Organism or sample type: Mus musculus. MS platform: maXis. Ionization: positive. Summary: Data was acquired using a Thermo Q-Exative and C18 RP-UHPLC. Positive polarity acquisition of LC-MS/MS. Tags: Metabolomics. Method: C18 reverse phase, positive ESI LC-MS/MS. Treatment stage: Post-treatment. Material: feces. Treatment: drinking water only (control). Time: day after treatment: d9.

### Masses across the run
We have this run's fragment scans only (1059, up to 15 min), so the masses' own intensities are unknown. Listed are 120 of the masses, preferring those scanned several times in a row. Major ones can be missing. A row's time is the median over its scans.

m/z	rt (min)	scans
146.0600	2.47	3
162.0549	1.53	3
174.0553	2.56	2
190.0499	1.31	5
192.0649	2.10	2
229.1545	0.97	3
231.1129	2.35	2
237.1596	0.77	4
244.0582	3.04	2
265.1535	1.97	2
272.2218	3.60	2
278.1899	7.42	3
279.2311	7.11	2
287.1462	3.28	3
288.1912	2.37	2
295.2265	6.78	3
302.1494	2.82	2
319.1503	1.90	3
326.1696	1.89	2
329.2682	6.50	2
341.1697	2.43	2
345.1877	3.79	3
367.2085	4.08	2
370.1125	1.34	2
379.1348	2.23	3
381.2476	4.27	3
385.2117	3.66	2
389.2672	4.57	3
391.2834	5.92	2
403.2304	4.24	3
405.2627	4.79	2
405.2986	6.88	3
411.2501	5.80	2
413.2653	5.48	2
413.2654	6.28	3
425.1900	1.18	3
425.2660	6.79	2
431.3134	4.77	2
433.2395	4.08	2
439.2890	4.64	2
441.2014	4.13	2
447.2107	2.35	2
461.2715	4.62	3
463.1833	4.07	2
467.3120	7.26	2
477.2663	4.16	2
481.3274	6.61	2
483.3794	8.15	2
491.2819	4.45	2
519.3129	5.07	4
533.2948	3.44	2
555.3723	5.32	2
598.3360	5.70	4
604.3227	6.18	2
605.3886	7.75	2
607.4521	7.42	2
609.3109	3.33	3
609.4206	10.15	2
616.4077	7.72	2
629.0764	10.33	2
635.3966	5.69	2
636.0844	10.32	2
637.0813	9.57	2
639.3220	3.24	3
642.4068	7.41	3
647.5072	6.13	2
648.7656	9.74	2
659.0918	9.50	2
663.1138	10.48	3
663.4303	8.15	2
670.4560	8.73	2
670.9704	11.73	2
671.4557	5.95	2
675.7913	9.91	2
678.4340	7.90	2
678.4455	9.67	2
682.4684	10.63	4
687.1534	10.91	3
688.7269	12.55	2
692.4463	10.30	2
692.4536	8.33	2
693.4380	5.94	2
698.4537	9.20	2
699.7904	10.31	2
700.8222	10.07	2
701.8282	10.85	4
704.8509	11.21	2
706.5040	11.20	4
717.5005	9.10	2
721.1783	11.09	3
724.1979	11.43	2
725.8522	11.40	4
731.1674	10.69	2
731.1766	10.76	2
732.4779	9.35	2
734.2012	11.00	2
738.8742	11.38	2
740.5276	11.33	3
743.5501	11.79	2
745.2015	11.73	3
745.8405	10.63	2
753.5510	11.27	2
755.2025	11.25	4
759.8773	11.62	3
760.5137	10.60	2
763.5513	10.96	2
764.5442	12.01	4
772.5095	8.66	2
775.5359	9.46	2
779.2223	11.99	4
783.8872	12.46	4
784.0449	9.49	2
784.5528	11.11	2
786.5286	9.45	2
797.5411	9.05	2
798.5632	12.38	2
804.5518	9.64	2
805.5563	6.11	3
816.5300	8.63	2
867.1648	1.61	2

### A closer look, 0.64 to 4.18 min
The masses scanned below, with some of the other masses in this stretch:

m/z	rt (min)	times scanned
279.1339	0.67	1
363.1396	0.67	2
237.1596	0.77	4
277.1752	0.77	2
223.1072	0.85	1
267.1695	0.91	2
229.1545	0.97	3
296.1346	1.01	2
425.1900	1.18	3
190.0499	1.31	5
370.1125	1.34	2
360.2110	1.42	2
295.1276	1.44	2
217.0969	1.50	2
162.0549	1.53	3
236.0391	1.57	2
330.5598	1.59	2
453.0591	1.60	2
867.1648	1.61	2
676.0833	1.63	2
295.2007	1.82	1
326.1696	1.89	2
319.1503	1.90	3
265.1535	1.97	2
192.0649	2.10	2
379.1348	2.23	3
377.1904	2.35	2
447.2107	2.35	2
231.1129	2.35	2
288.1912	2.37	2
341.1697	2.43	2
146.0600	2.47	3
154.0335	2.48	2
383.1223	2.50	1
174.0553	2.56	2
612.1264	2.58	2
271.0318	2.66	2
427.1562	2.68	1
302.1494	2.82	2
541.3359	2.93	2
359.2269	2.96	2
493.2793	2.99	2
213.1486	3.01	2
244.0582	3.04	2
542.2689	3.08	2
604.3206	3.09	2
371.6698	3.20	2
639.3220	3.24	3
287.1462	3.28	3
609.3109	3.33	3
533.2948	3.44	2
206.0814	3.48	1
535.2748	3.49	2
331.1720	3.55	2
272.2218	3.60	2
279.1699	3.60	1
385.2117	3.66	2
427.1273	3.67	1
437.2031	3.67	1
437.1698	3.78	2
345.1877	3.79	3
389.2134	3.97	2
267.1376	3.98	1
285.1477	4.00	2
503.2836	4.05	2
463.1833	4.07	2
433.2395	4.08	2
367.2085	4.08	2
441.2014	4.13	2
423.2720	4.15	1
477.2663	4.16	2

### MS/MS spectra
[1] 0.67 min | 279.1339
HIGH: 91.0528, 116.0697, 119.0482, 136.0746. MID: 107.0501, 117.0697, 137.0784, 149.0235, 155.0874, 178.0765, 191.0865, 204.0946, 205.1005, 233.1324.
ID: C14H19N2O4+; most likely C14H18N2O4 as [M+H]+. No structure assigned. Estimated probability 0.92. Class: Carboxylic acids and derivatives.

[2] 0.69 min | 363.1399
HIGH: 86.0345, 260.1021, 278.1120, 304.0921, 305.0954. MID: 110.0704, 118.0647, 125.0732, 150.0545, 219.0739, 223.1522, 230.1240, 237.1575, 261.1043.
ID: Low-mass fragments fit 118.0647 C8H8N+, 110.0704 C5H8N3+. Commonly read as 110.0704 (histidine immonium), though other structures fit.

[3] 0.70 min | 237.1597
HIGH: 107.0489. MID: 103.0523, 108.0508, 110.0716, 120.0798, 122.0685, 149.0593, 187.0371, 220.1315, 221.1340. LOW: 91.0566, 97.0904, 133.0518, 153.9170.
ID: Fragment formulas: 220.1315 C13H18NO2+, 120.0798 C8H10N+, 107.0489 C7H7O+. Ion formula probably C13H21N2O2+. Estimated probability 0.88.

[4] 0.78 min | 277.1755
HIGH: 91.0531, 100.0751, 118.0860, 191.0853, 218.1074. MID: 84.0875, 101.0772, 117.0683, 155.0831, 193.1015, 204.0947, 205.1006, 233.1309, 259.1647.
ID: Mass differences fit H2O to 259.1647. Ion formula probably C12H25N2O5+. Estimated probability 0.52.

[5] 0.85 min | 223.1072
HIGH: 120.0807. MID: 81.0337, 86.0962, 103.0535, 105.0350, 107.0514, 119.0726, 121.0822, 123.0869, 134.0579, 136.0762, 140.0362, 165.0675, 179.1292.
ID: C11H15N2O3+; most likely C11H14N2O3 as [M+H]+. No structure assigned. Estimated probability 0.94. Class: Carboxylic acids and derivatives.
Ranked candidates for C11H14N2O3 [M+H]+: 2-(methylcarbamoylamino)-3-phenylpropanoic acid, CNC(=O)NC(Cc1ccccc1)C(=O)O: 0.07 | Glycyl-phenylalanine, NCC(=O)NC(Cc1ccccc1)C(=O)O: 0.05 | something else: 0.88

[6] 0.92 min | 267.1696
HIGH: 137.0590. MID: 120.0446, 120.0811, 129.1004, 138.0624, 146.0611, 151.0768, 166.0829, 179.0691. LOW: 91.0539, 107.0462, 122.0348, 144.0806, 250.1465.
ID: Tentatively COc1cc(CCC(=O)NCCCCN)ccc1O (C14H22N2O3, [M+H]+). Estimated probability 0.63. Class: Phenols.
Ranked candidates for C14H22N2O3 [M+H]+: COc1cc(CCC(=O)NCCCCN)ccc1O: 0.63 | 6-amino-N-[2-(3,4-dihydroxyphenyl)ethyl]hexanamide, NCCCCCC(=O)NCCc1ccc(O)c(O)c1: 0.05 | COc1ccc(CCC(=O)NCCCCN)cc1O (in silico): 0.04 | something else: 0.28

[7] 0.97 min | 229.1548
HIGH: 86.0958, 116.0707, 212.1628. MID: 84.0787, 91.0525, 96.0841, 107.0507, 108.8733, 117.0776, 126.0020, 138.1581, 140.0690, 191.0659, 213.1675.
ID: C11H21N2O3+; most likely C11H20N2O3 as [M+H]+. No structure assigned. Estimated probability 0.77. Class: Carboxylic acids and derivatives.
Ranked candidates for C11H20N2O3 [M+H]+: H-Ile-Pro-OH, CCC(C)C(N)C(=O)N1CCCC1C(=O)O: 0.10 | something else: 0.90

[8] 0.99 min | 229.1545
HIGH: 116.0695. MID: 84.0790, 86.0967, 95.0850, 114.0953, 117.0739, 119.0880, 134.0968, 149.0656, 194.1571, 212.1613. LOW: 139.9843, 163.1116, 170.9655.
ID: C11H21N2O3+; most likely C11H20N2O3 as [M+H]+. No structure assigned. Estimated probability 0.87. Class: Carboxylic acids and derivatives.

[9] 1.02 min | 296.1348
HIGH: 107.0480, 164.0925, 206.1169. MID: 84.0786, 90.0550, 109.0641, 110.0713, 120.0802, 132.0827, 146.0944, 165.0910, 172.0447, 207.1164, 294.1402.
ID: Mass differences fit C5H8O4 to 164.0925. C12H18N5O4+; most likely C12H17N5O4 as [M+H]+. No structure assigned. This scan alone may not settle the call. Estimated probability 0.90.
Ranked candidates for C12H17N5O4 [M+H]+: N6,N6-Dimethyladenosine, CN(C)c1ncnc2c1ncn2C1OC(CO)C(O)C1O: 0.25 | n6-ethyladenosine, CCNc1ncnc2c1ncn2C1OC(CO)C(O)C1O: 0.05 | 2-[6-(dimethylamino)purin-9-yl]oxane-3,4,5-triol, CN(C)c1ncnc2c1ncn2C1OCC(O)C(O)C1O: 0.04 | something else: 0.66

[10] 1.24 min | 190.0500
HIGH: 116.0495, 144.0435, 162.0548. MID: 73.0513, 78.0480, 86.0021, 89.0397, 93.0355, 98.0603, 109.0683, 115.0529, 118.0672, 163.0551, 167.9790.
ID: Mass differences fit CO to 162.0548, CH2O2 to 144.0435, C2H2O3 to 116.0495. C10H8NO3+; most likely C10H7NO3 as [M+H]+. No structure assigned. Estimated probability 0.76.

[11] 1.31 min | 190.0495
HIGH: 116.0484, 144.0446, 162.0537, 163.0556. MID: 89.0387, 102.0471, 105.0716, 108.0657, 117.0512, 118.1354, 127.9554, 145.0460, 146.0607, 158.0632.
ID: Mass differences fit CO to 162.0537, CO2 to 146.0607, CH2O2 to 144.0446, C2H2O3 to 116.0484. Peaks explained: 162.0537 C9H8NO2+, 144.0446 C9H6NO+. C10H8NO3+; most likely C10H7NO3 as [M+H]+. No structure assigned. Estimated probability 0.78.

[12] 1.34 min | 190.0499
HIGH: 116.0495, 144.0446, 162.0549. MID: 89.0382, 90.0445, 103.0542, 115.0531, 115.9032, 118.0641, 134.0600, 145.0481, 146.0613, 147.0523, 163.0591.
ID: Mass differences fit CO to 162.0549, CO2 to 146.0613, CH2O2 to 144.0446, C2H2O3 to 116.0495. C10H8NO3+; most likely C10H7NO3 as [M+H]+. No structure assigned. Estimated probability 0.84.
Ranked candidates for C10H7NO3 [M+H]+: 1-oxo-1,2-dihydroisoquinoline-3-carboxylic acid, O=C(O)c1cc2ccccc2c(O)n1: 0.10 | 8-hydroxy-2-quinolinecarboxylic acid, O=C(O)c1ccc2cccc(O)c2n1: 0.06 | something else: 0.84

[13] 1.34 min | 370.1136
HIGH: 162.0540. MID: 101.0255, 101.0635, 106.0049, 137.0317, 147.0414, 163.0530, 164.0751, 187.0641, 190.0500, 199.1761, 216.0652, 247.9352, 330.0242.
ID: Mass differences fit C6H12O6 to 190.0500. Ion formula probably C16H20NO9+. This scan alone may not settle the call. Estimated probability 0.76.

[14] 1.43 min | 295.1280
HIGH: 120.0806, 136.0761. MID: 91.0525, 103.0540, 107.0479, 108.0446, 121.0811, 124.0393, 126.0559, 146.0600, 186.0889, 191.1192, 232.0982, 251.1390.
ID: Mass differences fit CO2 to 251.1390. Fragments: 251.1390 C13H19N2O3+, 136.0761 C8H10NO+, 120.0806 C8H10N+, 108.0446 C6H6NO+, 107.0479 C7H7O+, 103.0540 C8H7+. Tentatively Glutamylphenylalanine, NC(CCC(=O)NC(Cc1ccccc1)C(=O)O)C(=O)O or a related isomer (C14H18N2O5, [M+H]+). Estimated probability 0.60. Class: Carboxylic acids and derivatives.

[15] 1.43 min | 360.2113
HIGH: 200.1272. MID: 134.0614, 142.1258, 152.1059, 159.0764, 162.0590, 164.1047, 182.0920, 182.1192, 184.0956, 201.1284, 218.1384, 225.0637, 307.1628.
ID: Candidate ion formulas, none certain: C16H30N3O6+ 0.16.

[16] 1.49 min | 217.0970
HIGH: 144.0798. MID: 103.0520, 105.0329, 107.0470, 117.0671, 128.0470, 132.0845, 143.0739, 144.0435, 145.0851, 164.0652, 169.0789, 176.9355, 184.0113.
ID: Fragments: 144.0798 C10H10N+, 144.0435 C9H6NO+, 105.0329 C7H5O+. C12H13N2O2+; most likely C12H12N2O2 as [M+H]+. No structure assigned. Estimated probability 0.89.

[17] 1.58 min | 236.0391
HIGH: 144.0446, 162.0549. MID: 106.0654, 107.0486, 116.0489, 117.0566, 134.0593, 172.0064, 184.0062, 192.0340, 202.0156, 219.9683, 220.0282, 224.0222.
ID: Low-mass fragments fit 106.0654 C7H8N+.

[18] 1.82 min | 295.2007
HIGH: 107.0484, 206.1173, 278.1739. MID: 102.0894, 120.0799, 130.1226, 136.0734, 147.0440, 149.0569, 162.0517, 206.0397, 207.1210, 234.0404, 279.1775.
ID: C16H27N2O3+; most likely C16H26N2O3 as [M+H]+. No structure assigned. Estimated probability 0.91.

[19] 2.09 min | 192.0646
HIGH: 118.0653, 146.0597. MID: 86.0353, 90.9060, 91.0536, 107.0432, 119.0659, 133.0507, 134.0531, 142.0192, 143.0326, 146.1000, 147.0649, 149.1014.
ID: C10H10NO3+; most likely C10H9NO3 as [M+H]+. No structure assigned. Estimated probability 0.90.
Ranked candidates for C10H9NO3 [M+H]+: (2-oxo-2,3-dihydro-1H-indol-3-yl)acetic acid, O=C(O)CC1C(O)=Nc2ccccc21: 0.07 | 2-(2-hydroxyindol-1-yl)acetic acid, O=C(O)Cn1c(O)cc2ccccc21: 0.03 | something else: 0.90

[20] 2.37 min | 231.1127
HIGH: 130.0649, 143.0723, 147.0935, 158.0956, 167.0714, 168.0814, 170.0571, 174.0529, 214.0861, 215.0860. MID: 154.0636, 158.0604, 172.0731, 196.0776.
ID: The ion is C13H15N2O2+. Estimated probability 0.98.

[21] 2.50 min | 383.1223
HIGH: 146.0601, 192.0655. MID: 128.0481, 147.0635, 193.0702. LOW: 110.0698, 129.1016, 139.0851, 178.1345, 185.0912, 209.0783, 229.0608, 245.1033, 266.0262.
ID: The ion is C20H19N2O6+. Estimated probability 0.98.

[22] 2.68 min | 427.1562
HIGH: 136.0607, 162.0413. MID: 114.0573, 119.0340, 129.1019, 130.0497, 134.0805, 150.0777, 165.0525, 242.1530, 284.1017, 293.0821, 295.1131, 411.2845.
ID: Mass differences fit C5H8O4 to 295.1131. C16H23N6O8+; most likely C16H22N6O8 as [M+H]+. No structure assigned. Estimated probability 0.85.

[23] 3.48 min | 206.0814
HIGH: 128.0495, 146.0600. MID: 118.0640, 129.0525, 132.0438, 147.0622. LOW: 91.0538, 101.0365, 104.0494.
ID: C11H12NO3+; most likely C11H11NO3 as [M+H]+. No structure assigned. Estimated probability 0.75.

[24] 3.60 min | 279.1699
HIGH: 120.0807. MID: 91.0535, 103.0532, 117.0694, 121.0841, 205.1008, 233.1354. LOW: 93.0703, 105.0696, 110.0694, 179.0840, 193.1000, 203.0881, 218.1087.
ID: The ion is C15H23N2O3+. Estimated probability 1.00. Class: Carboxylic acids and derivatives.

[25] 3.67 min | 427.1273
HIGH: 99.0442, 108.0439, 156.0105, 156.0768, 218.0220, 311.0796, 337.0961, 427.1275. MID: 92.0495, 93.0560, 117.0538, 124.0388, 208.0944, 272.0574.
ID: C17H23N4O7S+; most likely C17H22N4O7S as [M+H]+. No structure assigned. Estimated probability 0.92. Class: Benzene and substituted derivatives.

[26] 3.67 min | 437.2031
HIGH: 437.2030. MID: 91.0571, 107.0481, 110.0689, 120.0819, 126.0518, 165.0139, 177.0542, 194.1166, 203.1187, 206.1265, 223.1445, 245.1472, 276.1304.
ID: C23H30N2NaO5+; most likely C23H30N2O5 as [M+Na]+. No structure assigned. Estimated probability 0.92. Class: Phenols. This ion alone may not settle the call.

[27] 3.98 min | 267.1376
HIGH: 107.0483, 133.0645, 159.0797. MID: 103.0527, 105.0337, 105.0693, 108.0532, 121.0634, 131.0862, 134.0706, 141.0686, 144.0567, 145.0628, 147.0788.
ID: Fragment formulas: 159.0797 C11H11O+, 133.0645 C9H9O+, 121.0634 C8H9O+, 107.0483 C7H7O+, 105.0693 C8H9+, 105.0337 C7H5O+. The ion is C18H19O2+. Estimated probability 0.96.

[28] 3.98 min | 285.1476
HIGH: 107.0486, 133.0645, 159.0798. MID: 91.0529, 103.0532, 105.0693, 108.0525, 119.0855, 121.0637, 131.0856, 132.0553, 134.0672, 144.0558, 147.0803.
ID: The ion is C18H21O3+. Estimated probability 1.00.

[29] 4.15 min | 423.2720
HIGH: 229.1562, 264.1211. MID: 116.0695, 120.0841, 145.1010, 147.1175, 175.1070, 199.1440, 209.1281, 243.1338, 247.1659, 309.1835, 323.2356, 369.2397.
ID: Mass differences fit 3 H2O to 369.2397. Low-mass fragments fit 147.1175 C11H15+, 145.1010 C11H13+, 116.0695 C5H10NO2+.

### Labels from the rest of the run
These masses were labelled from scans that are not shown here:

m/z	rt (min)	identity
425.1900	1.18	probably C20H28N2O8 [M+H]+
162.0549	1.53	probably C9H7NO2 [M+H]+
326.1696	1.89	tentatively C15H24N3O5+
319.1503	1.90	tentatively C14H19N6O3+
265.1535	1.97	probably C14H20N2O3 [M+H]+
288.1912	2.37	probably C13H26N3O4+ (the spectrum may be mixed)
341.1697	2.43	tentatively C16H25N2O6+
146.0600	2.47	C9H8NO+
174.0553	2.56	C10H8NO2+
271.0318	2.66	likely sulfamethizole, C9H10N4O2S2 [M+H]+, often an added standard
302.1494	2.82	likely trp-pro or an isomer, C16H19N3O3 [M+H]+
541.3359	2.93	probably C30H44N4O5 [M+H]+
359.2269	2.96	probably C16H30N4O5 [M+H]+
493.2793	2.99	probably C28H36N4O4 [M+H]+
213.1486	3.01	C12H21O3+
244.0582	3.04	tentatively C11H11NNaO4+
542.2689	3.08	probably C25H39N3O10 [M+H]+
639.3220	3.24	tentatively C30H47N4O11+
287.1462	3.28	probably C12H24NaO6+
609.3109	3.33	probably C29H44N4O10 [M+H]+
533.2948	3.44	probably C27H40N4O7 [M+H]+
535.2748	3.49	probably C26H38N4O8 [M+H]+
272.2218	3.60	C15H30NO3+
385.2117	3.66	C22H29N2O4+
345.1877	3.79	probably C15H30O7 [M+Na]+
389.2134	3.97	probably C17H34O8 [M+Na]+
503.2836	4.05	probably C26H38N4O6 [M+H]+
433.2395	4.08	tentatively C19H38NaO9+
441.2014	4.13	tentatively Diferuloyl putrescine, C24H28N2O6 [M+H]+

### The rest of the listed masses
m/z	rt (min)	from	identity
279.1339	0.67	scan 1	probably C14H18N2O4 [M+H]+
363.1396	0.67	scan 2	unlabelled
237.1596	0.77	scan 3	tentatively C13H21N2O2+
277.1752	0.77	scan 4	tentatively C12H25N2O5+
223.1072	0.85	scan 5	probably C11H14N2O3 [M+H]+
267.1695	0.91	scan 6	tentatively COc1cc(CCC(=O)NCCCCN)ccc1O, C14H22N2O3 [M+H]+
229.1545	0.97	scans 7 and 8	probably C11H20N2O3 [M+H]+
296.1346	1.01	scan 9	probably C12H17N5O4 [M+H]+
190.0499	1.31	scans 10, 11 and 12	probably C10H7NO3 [M+H]+
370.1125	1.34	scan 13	tentatively C16H20NO9+
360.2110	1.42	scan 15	unlabelled
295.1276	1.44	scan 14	tentatively Glutamylphenylalanine or an isomer, C14H18N2O5 [M+H]+
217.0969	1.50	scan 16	probably C12H12N2O2 [M+H]+
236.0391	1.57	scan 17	unlabelled
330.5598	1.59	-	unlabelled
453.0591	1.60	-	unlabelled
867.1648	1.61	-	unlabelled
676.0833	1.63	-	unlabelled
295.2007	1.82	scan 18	probably C16H26N2O3 [M+H]+
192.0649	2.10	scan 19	probably C10H9NO3 [M+H]+
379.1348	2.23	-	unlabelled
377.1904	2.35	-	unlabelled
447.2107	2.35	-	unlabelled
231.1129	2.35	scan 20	C13H15N2O2+
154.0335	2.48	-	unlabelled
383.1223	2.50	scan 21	C20H19N2O6+
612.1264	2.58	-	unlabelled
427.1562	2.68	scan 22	probably C16H22N6O8 [M+H]+
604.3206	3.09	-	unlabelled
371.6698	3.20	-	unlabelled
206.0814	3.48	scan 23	probably C11H11NO3 [M+H]+
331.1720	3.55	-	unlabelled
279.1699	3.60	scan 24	C15H23N2O3+
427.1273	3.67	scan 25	probably C17H22N4O7S [M+H]+
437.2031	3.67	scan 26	probably C23H30N2O5 [M+Na]+
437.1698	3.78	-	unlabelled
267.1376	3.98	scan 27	C18H19O2+
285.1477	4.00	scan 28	C18H21O3+
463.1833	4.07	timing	probably [M+Na]+ of the molecule that gives 441.2014 (tentatively Diferuloyl putrescine)
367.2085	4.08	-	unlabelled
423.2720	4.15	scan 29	unlabelled
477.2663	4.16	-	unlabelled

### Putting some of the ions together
- At 4.13 min, 2 masses probably come from one molecule, tentatively Diferuloyl putrescine (C24H28N2O6): 441.2014 [M+H]+ and 463.1833 [M+Na]+.